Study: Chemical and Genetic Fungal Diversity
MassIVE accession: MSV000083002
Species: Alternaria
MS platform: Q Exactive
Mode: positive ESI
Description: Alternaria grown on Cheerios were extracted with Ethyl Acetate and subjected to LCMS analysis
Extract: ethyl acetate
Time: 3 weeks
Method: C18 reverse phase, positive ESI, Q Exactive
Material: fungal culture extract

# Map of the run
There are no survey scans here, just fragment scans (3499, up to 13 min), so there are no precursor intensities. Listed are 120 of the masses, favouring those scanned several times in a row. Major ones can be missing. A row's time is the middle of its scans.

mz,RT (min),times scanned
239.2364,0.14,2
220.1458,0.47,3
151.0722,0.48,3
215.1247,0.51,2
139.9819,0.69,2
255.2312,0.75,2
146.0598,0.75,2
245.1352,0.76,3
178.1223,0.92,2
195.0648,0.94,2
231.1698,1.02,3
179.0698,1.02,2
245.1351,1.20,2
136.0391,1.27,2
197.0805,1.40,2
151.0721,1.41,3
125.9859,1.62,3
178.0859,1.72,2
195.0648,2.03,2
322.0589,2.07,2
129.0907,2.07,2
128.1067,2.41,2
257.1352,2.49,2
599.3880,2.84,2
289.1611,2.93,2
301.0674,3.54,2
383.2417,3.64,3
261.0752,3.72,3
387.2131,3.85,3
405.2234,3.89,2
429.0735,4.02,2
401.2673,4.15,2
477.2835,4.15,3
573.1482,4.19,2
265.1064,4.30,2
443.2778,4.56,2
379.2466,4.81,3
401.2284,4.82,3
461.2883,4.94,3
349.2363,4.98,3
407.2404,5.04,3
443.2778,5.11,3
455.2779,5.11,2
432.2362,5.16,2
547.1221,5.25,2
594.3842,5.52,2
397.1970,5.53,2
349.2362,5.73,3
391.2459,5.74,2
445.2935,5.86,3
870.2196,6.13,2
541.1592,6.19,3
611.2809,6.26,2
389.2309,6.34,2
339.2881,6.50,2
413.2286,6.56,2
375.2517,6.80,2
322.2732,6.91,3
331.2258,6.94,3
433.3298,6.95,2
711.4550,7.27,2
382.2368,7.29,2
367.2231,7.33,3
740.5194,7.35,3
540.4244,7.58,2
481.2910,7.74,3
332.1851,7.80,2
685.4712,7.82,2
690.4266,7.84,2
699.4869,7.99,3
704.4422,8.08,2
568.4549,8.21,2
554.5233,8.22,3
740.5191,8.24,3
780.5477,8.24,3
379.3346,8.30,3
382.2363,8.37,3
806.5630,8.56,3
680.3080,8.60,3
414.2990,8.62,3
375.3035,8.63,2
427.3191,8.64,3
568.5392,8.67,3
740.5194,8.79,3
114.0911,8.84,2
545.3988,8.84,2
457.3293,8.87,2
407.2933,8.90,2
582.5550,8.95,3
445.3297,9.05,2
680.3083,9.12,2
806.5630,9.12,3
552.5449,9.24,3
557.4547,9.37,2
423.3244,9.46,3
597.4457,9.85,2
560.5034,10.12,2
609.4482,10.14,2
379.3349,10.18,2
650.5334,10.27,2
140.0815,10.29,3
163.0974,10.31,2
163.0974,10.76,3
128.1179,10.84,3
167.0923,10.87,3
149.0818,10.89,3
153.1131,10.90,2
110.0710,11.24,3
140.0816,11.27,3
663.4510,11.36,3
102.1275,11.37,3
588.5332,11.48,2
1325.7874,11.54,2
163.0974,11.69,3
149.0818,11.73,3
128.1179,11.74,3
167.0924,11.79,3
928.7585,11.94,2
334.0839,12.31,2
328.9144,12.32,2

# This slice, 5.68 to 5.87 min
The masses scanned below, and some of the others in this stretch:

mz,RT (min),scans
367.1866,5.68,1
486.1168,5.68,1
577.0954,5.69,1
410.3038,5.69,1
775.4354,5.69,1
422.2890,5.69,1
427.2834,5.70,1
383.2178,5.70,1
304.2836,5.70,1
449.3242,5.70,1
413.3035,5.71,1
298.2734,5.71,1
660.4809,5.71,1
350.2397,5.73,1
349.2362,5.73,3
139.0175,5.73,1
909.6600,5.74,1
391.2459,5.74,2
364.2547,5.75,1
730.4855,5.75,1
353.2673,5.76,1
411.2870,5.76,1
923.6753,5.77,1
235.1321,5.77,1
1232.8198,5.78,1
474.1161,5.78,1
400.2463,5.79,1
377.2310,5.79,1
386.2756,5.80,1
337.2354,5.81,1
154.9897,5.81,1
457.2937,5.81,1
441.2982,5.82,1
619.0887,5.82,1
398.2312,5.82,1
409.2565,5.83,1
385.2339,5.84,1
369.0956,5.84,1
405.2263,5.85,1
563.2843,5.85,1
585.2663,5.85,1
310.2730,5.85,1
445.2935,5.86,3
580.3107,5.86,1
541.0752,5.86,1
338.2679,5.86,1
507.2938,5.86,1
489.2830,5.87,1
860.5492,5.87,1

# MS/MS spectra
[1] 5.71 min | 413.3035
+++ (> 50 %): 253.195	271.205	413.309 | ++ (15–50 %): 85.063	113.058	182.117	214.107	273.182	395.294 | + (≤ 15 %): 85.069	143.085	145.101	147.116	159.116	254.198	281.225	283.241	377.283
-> Mass differences fit H2O to 395.294. Low-mass fragments fit 159.116 C12H15+, 147.116 C11H15+, 145.101 C11H13+, 143.085 C11H11+.

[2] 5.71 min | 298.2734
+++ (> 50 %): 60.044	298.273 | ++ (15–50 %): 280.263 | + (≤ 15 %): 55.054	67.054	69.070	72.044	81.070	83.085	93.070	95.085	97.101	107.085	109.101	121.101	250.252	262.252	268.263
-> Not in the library, but it fragments like SPB 17:1;O2 offset by +12.0000 = +C. Ion C18H36NO2+, neutral C18H35NO2. The scaffold is a hypothesis.
Peak assignments: 298.273 precursor; 280.263 C18H34NO+ (loss of H2O); 268.263 C17H34NO+ (loss of CH2O); 262.252 C18H32N+ (loss of 2 H2O); 250.252 C17H32N+ (loss of CH4O2); 109.101 C8H13+ (loss of C10H23NO2); 107.085 C8H11+; 97.101 C7H13+; 95.085 C7H11+; 93.070 C7H9+; 83.085 C6H11+; 81.070 C6H9+; 72.044 C3H6NO+; 69.070 C5H9+; 67.054 C5H7+; 60.044 C2H6NO+; 55.054 C4H7+

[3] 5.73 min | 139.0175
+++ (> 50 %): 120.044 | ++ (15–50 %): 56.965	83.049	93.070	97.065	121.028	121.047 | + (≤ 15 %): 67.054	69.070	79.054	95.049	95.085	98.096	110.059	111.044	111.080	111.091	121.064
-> Likely calcium adduct ion: CaC4H7N2O+. A better scan would help confirm this. (p = 0.77)

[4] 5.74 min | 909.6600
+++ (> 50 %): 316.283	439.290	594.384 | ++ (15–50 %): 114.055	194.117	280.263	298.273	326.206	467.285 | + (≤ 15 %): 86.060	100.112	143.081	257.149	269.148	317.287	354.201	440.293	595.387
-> Low-mass fragments fit 143.081 C6H11N2O2+, 114.055 C5H8NO2+, 100.112 C6H14N+, 86.060 C4H8NO+.

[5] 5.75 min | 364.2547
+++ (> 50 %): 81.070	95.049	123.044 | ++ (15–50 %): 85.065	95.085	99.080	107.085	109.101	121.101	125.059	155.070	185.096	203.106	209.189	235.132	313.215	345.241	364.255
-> Low-mass fragments fit 155.070 C8H11O3+, 125.059 C7H9O2+, 123.044 C7H7O2+, 109.101 C8H13+, 107.085 C8H11+, 99.080 C6H11O+, 95.085 C7H11+, 95.049 C6H7O+, 85.065 C5H9O+, 81.070 C6H9+.

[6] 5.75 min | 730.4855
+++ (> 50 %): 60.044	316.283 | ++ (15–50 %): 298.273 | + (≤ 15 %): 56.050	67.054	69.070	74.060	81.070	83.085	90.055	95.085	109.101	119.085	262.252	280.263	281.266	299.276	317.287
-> Low-mass fragments fit 60.044 C2H6NO+. Candidate ion formulas, none certain: C42H68NO9+ 0.46.

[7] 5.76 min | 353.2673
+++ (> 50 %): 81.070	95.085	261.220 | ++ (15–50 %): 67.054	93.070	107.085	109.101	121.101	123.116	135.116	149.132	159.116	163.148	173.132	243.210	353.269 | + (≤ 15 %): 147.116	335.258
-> The ion is C21H37O4+. (p = 1.00). Likely class: Fatty Acyls.
Peak assignments: 353.269 precursor; 335.258 C21H35O3+ (loss of H2O); 261.220 C18H29O+ (loss of C3H8O3); 243.210 C18H27+; 173.132 C13H17+; 163.148 C12H19+ (loss of C9H18O4); 159.116 C12H15+; 149.132 C11H17+; 147.116 C11H15+; 135.116 C10H15+; 123.116 C9H15+; 109.101 C8H13+; 107.085 C8H11+; 95.085 C7H11+; 93.070 C7H9+; 81.070 C6H9+; 67.054 C5H7+

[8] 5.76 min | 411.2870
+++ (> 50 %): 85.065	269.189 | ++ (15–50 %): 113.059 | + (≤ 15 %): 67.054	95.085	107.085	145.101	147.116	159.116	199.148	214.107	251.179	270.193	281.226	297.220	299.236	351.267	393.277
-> Mass differences fit H2O to 393.277. Candidate ion formulas, none certain: C27H39O3+ 0.88. If C27H39O3+: assigned ions: 393.277 C27H37O2+, 351.267 C25H35O+, 299.236 C21H31O+, 297.220 C21H29O+, 281.226 C21H29+, 269.189 C19H25O+, 251.179 C19H23+, 199.148 C15H19+, 159.116 C12H15+, 147.116 C11H15+, 145.101 C11H13+, 113.059 C6H9O2+, 107.085 C8H11+, 95.085 C7H11+, 85.065 C5H9O+, 67.054 C5H7+. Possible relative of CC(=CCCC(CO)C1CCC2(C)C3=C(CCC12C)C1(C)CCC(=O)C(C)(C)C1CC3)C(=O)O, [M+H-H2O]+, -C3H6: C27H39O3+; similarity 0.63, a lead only.

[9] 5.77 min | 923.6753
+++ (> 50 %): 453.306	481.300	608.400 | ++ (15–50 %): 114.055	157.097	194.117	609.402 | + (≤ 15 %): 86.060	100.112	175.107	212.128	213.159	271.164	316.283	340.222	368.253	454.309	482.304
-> Low-mass fragments fit 157.097 C7H13N2O2+, 114.055 C5H8NO2+, 100.112 C6H14N+, 86.060 C4H8NO+.

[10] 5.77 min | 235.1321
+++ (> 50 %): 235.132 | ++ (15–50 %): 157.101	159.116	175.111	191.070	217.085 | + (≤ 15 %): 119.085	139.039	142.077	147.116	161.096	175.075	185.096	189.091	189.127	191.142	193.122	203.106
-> The ion is C14H19O3+. (p = 0.99). Likely class: Pyrans.
Peak assignments: 235.132 precursor; 203.106 C13H15O2+ (loss of CH4O); 193.122 C12H17O2+ (loss of C2H2O); 191.142 C13H19O+ (loss of CO2); 191.070 C11H11O3+ (loss of C3H8); 189.127 C13H17O+ (loss of CH2O2); 189.091 C12H13O2+ (loss of C2H6O); 185.096 C13H13O+; 175.111 C12H15O+ (loss of C2H4O2); 175.075 C11H11O2+ (loss of C3H8O); 161.096 C11H13O+ (loss of C3H6O2); 159.116 C12H15+ (loss of C2H4O3); 157.101 C12H13+ (loss of C2H6O3); 147.116 C11H15+ (loss of C3H4O3); 142.077 C11H10+•; 139.039 C7H7O3+ (loss of C7H12); 119.085 C9H11+ (loss of C5H8O3)

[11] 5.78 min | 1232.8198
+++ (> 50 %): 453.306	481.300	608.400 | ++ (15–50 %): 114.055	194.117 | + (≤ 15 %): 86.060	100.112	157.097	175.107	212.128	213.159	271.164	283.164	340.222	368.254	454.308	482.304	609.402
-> C62H110N11O14+; most likely C31H53N5O7 as [2M+NH4]+. No structure assigned. (p = 0.92). Likely class: Peptidomimetics. This ion alone may not settle the call.
Peak assignments: 340.222 C17H30N3O4+; 271.164 C13H23N2O4+; 213.159 C11H21N2O2+; 212.128 C11H18NO3+; 194.117 C11H16NO2+; 175.107 C7H15N2O3+; 157.097 C7H13N2O2+; 114.055 C5H8NO2+; 100.112 C6H14N+; 86.060 C4H8NO+

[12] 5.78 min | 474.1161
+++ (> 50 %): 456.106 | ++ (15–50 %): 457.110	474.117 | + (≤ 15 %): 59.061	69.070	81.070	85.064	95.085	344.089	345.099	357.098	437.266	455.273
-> Mass differences fit H2O to 456.106. Candidate ion formulas, none certain: C26H20NO8+ 0.83; C18H24N3O10S+ 0.09.

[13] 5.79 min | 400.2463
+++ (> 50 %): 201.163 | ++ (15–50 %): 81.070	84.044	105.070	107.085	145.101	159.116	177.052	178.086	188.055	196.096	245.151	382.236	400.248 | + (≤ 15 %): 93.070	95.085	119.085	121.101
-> [M+H]+ of C24H33NO4. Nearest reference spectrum Altersetin, CC=CC=CC1C=CC2CC(C)CCC2C1(C)C(O)=C1C(=O)C(C(C)O)N=C1O; the fit is partial, so an isomer is as likely. Could also be CC=CC=CC1C=CC2CC(C)CCC2C1(C)C(=O)c1c(O)[nH]c(C(C)O)c1O. Class: Organoheterocyclic compounds / Pyrrolines.
Peak assignments: 400.248 precursor; 382.236 C24H32NO3+ (loss of H2O); 201.163 C15H21+ (loss of C9H13NO4); 196.096 C10H14NO3+; 178.086 C10H12NO2+; 159.116 C12H15+; 145.101 C11H13+; 119.085 C9H11+; 107.085 C8H11+; 105.070 C8H9+; 95.085 C7H11+; 93.070 C7H9+; 84.044 C4H6NO+; 81.070 C6H9+

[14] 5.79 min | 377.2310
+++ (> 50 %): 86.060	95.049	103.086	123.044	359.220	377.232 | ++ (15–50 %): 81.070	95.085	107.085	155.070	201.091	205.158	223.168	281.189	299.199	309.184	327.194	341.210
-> C22H33O5+; most likely C22H32O5 as [M+H]+. No structure assigned. (p = 0.83). Likely class: Prenol lipids.
Peak assignments: 377.232 precursor; 359.220 C22H31O4+ (loss of H2O); 341.210 C22H29O3+ (loss of 2 H2O); 327.194 C21H27O3+; 309.184 C21H25O2+; 299.199 C20H27O2+ (loss of C2H6O3); 281.189 C20H25O+; 223.168 C14H23O2+ (loss of C8H10O3); 205.158 C14H21O+ (loss of C8H12O4); 201.091 C13H13O2+ (loss of C9H20O3); 155.070 C8H11O3+; 123.044 C7H7O2+; 107.085 C8H11+; 95.085 C7H11+; 95.049 C6H7O+; 81.070 C6H9+

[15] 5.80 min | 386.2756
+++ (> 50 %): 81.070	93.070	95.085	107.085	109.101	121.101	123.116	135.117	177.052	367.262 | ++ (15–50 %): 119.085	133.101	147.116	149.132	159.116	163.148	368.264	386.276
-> [M+H-H2O]+ of C25H38O4; best candidate, uncertain: terpestacin, CC1=CCC2(C)C(=O)C(O)=C(C(C)CO)C2CC=C(C)C(O)CCC(C)=CCC1. What was isolated is the M+1 isotope of that ion. (p = 0.52)

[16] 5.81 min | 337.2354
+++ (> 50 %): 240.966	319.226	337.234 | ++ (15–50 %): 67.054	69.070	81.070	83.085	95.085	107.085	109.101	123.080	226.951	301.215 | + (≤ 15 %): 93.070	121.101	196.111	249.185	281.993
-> Best ion formula, uncertain: C20H33O4+. (p = 0.88).
Peak assignments: 337.234 precursor; 319.226 C20H31O3+ (loss of H2O); 301.215 C20H29O2+ (loss of 2 H2O); 249.185 C16H25O2+ (loss of C4H8O2); 123.080 C8H11O+; 109.101 C8H13+; 107.085 C8H11+; 95.085 C7H11+; 93.070 C7H9+; 83.085 C6H11+; 81.070 C6H9+; 69.070 C5H9+; 67.054 C5H7+

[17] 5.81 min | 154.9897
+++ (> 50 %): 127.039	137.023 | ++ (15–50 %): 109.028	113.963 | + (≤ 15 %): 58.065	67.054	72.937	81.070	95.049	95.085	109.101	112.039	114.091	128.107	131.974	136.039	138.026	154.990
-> Likely iron adduct ion: FeC4H7N2O+. A better scan would help confirm this. (p = 0.91)

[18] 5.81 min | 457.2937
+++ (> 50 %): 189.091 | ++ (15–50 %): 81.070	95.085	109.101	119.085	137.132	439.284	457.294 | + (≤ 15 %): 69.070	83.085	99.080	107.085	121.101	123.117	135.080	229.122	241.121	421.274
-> The ion is C28H41O5+. (p = 1.00). Likely class: Steroids and steroid derivatives.
Peak assignments: 457.294 precursor; 439.284 C28H39O4+ (loss of H2O); 421.274 C28H37O3+ (loss of 2 H2O); 241.121 C16H17O2+; 229.122 C15H17O2+; 189.091 C12H13O2+; 137.132 C10H17+; 135.080 C9H11O+; 123.117 C9H15+; 119.085 C9H11+; 109.101 C8H13+; 107.085 C8H11+; 99.080 C6H11O+; 95.085 C7H11+; 83.085 C6H11+; 81.070 C6H9+; 69.070 C5H9+

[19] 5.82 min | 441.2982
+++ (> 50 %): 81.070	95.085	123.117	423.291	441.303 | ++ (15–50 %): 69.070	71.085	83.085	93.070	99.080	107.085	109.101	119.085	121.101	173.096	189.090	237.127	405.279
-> Low-mass fragments fit 123.117 C9H15+, 119.085 C9H11+, 109.101 C8H13+, 107.085 C8H11+, 99.080 C6H11O+, 95.085 C7H11+, 93.070 C7H9+, 83.085 C6H11+, 81.070 C6H9+, 71.085 C5H11+, 69.070 C5H9+.

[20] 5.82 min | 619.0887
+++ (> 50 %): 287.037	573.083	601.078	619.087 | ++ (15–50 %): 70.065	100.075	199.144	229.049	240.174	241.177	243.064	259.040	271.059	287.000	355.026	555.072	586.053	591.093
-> Level 4: C20H24BrFN8O9 | [M+H]+.
Peak assignments: 619.087 precursor; 601.078 C20H23BrFN8O8+ (loss of H2O); 591.093 C19H25BrFN8O8+ (loss of CO); 586.053 C19H20BrFN8O8+•; 573.083 C19H23BrFN8O7+ (loss of CH2O2); 555.072 C19H21BrFN8O6+ (loss of CH2O2 + H2O); 243.064 C14H11O4+; 199.144 C10H19N2O2+; 100.075 C5H10NO+; 70.065 C4H8N+

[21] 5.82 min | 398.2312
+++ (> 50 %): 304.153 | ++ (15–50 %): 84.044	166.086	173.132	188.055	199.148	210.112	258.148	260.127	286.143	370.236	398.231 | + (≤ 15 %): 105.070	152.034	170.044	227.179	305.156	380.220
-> Best ion formula, uncertain: C24H32NO4+. (p = 0.67).
Peak assignments: 398.231 precursor; 380.220 C24H30NO3+ (loss of H2O); 370.236 C23H32NO3+ (loss of CO); 304.153 C17H22NO4+ (loss of C7H10); 286.143 C17H20NO3+ (loss of C7H12O); 260.127 C15H18NO3+ (loss of C9H14O); 258.148 C16H20NO2+ (loss of C8H12O2); 227.179 C17H23+ (loss of C7H9NO4); 210.112 C11H16NO3+ (loss of C13H16O); 199.148 C15H19+ (loss of C9H13NO4); 173.132 C13H17+; 170.044 C7H8NO4+; 166.086 C9H12NO2+; 152.034 C7H6NO3+; 105.070 C8H9+; 84.044 C4H6NO+
Chance of each structure for C24H31NO4 [M+H]+: 0.14 Altercrasin E, CC=CC1C=C2C=CC3CC(C)CCC3C2(C)C(=O)C12C(=O)NC(C(C)O)C2=O; 0.07 CC=CC=CC1C=CC2CC(C)C=CC2C1(C)C(O)=C1C(=O)NC(C(C)O)C1=O (in silico); 0.79 something else

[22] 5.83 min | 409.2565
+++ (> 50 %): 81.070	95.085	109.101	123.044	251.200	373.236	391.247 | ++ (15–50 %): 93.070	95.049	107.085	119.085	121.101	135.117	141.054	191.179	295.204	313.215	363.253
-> The ion is C23H37O6+. (p = 0.94).
Peak assignments: 391.247 C23H35O5+ (loss of H2O); 373.236 C23H33O4+ (loss of 2 H2O); 363.253 C22H35O4+ (loss of CH2O2); 313.215 C21H29O2+; 295.204 C21H27O+; 251.200 C16H27O2+ (loss of C7H10O4); 191.179 C14H23+; 141.054 C7H9O3+; 135.117 C10H15+; 123.044 C7H7O2+; 119.085 C9H11+; 109.101 C8H13+; 107.085 C8H11+; 95.085 C7H11+; 95.049 C6H7O+; 93.070 C7H9+; 81.070 C6H9+

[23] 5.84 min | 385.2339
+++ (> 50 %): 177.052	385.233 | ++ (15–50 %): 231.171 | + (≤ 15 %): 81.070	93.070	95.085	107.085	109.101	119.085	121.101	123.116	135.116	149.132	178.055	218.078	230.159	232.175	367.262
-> C22H34NaO4+; most likely C22H34O4 as [M+Na]+. No structure assigned. (p = 0.98). Likely class: Prenol lipids.
Peak assignments: 385.233 precursor; 231.171 C14H24NaO+ (loss of C8H10O3); 177.052 C8H10NaO3+

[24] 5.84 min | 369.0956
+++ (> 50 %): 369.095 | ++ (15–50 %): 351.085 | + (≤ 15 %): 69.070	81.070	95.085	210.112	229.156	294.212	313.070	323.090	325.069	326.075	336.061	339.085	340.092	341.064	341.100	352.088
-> C20H17O7+; most likely C20H16O7 as [M+H]+. No structure assigned. (p = 0.86). Likely class: Anthracenes.
Peak assignments: 369.095 precursor; 351.085 C20H15O6+ (loss of H2O); 341.100 C19H17O6+ (loss of CO); 341.064 C18H13O7+ (loss of C2H4); 339.085 C19H15O6+ (loss of CH2O); 325.069 C18H13O6+ (loss of C2H4O); 323.090 C19H15O5+ (loss of CH2O2); 313.070 C17H13O6+ (loss of C3H4O); 81.070 C6H9+; 69.070 C5H9+
Chance of each structure for C20H16O7 [M+H]+: 0.07 COc1cc(O)c2c(c1)C(=O)c1cc(OC)c3c(c1C2=O)OC1OCCC31; 0.04 6,8-O-Dimethylversicolorin B, COc1cc(OC)c2c(c1)C(=O)c1cc3c(c(O)c1C2=O)C1CCOC1O3; 0.03 Aversin, COc1cc(O)c2c(c1)C(=O)c1cc3c(c(OC)c1C2=O)C1CCOC1O3; 0.86 something else

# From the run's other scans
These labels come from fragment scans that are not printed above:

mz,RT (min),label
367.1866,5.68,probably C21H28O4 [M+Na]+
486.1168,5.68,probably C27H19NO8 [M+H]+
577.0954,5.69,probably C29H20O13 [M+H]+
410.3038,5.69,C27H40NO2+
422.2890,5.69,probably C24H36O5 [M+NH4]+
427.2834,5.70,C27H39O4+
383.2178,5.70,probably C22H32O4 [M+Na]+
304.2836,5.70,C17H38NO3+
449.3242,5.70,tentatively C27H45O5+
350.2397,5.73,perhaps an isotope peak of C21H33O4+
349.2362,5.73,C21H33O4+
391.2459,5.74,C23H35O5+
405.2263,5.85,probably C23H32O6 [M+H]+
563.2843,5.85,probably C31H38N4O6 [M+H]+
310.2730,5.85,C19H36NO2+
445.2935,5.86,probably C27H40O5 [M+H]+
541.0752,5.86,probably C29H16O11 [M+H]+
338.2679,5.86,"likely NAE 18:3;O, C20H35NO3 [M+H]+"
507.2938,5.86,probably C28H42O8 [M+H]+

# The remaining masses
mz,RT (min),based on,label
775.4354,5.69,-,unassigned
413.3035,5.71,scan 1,unassigned
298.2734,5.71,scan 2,C18H36NO2+
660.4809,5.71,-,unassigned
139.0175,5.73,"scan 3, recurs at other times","probably a calcium adduct ion (perhaps background, or a peak's tail)"
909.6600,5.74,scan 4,unassigned
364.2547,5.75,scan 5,unassigned
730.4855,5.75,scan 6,unassigned
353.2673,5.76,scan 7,C21H37O4+
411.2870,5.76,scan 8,unassigned
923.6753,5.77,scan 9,unassigned
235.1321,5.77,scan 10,C14H19O3+
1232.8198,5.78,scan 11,probably C31H53N5O7 [2M+NH4]+
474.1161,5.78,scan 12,unassigned
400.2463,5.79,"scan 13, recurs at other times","tentatively Altersetin or an isomer, C24H33NO4 [M+H]+ (perhaps background, or a peak's tail)"
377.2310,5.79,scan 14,probably C22H32O5 [M+H]+
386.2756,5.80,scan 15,perhaps an isotope peak of C25H37O3+
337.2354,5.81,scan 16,tentatively C20H33O4+
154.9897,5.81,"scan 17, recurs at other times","probably an iron adduct ion (perhaps background, or a peak's tail)"
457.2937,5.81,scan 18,C28H41O5+
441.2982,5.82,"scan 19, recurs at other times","unassigned (perhaps background, or a peak's tail)"
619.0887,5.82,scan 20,probably C20H24BrFN8O9 [M+H]+
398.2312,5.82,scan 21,tentatively C24H32NO4+
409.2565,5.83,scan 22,C23H37O6+
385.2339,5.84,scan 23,probably C22H34O4 [M+Na]+
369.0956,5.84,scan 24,probably C20H16O7 [M+H]+
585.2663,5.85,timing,probably [M+Na]+ of the molecule that gives 563.2843 (C31H38N4O6)
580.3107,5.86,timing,probably [M+NH4]+ of the molecule that gives 563.2843 (C31H38N4O6)
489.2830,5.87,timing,probably [M+H-H2O]+ of the molecule that gives 507.2938 (C28H42O8)
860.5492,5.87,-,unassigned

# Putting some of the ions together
- At 5.85 min, 3 masses probably come from one molecule, C31H38N4O6: 563.2843 [M+H]+, 585.2663 [M+Na]+ and 580.3107 [M+NH4]+.
- At 5.86 min, 2 masses probably come from one molecule, C28H42O8: 507.2938 [M+H]+ and 489.2830 [M+H-H2O]+.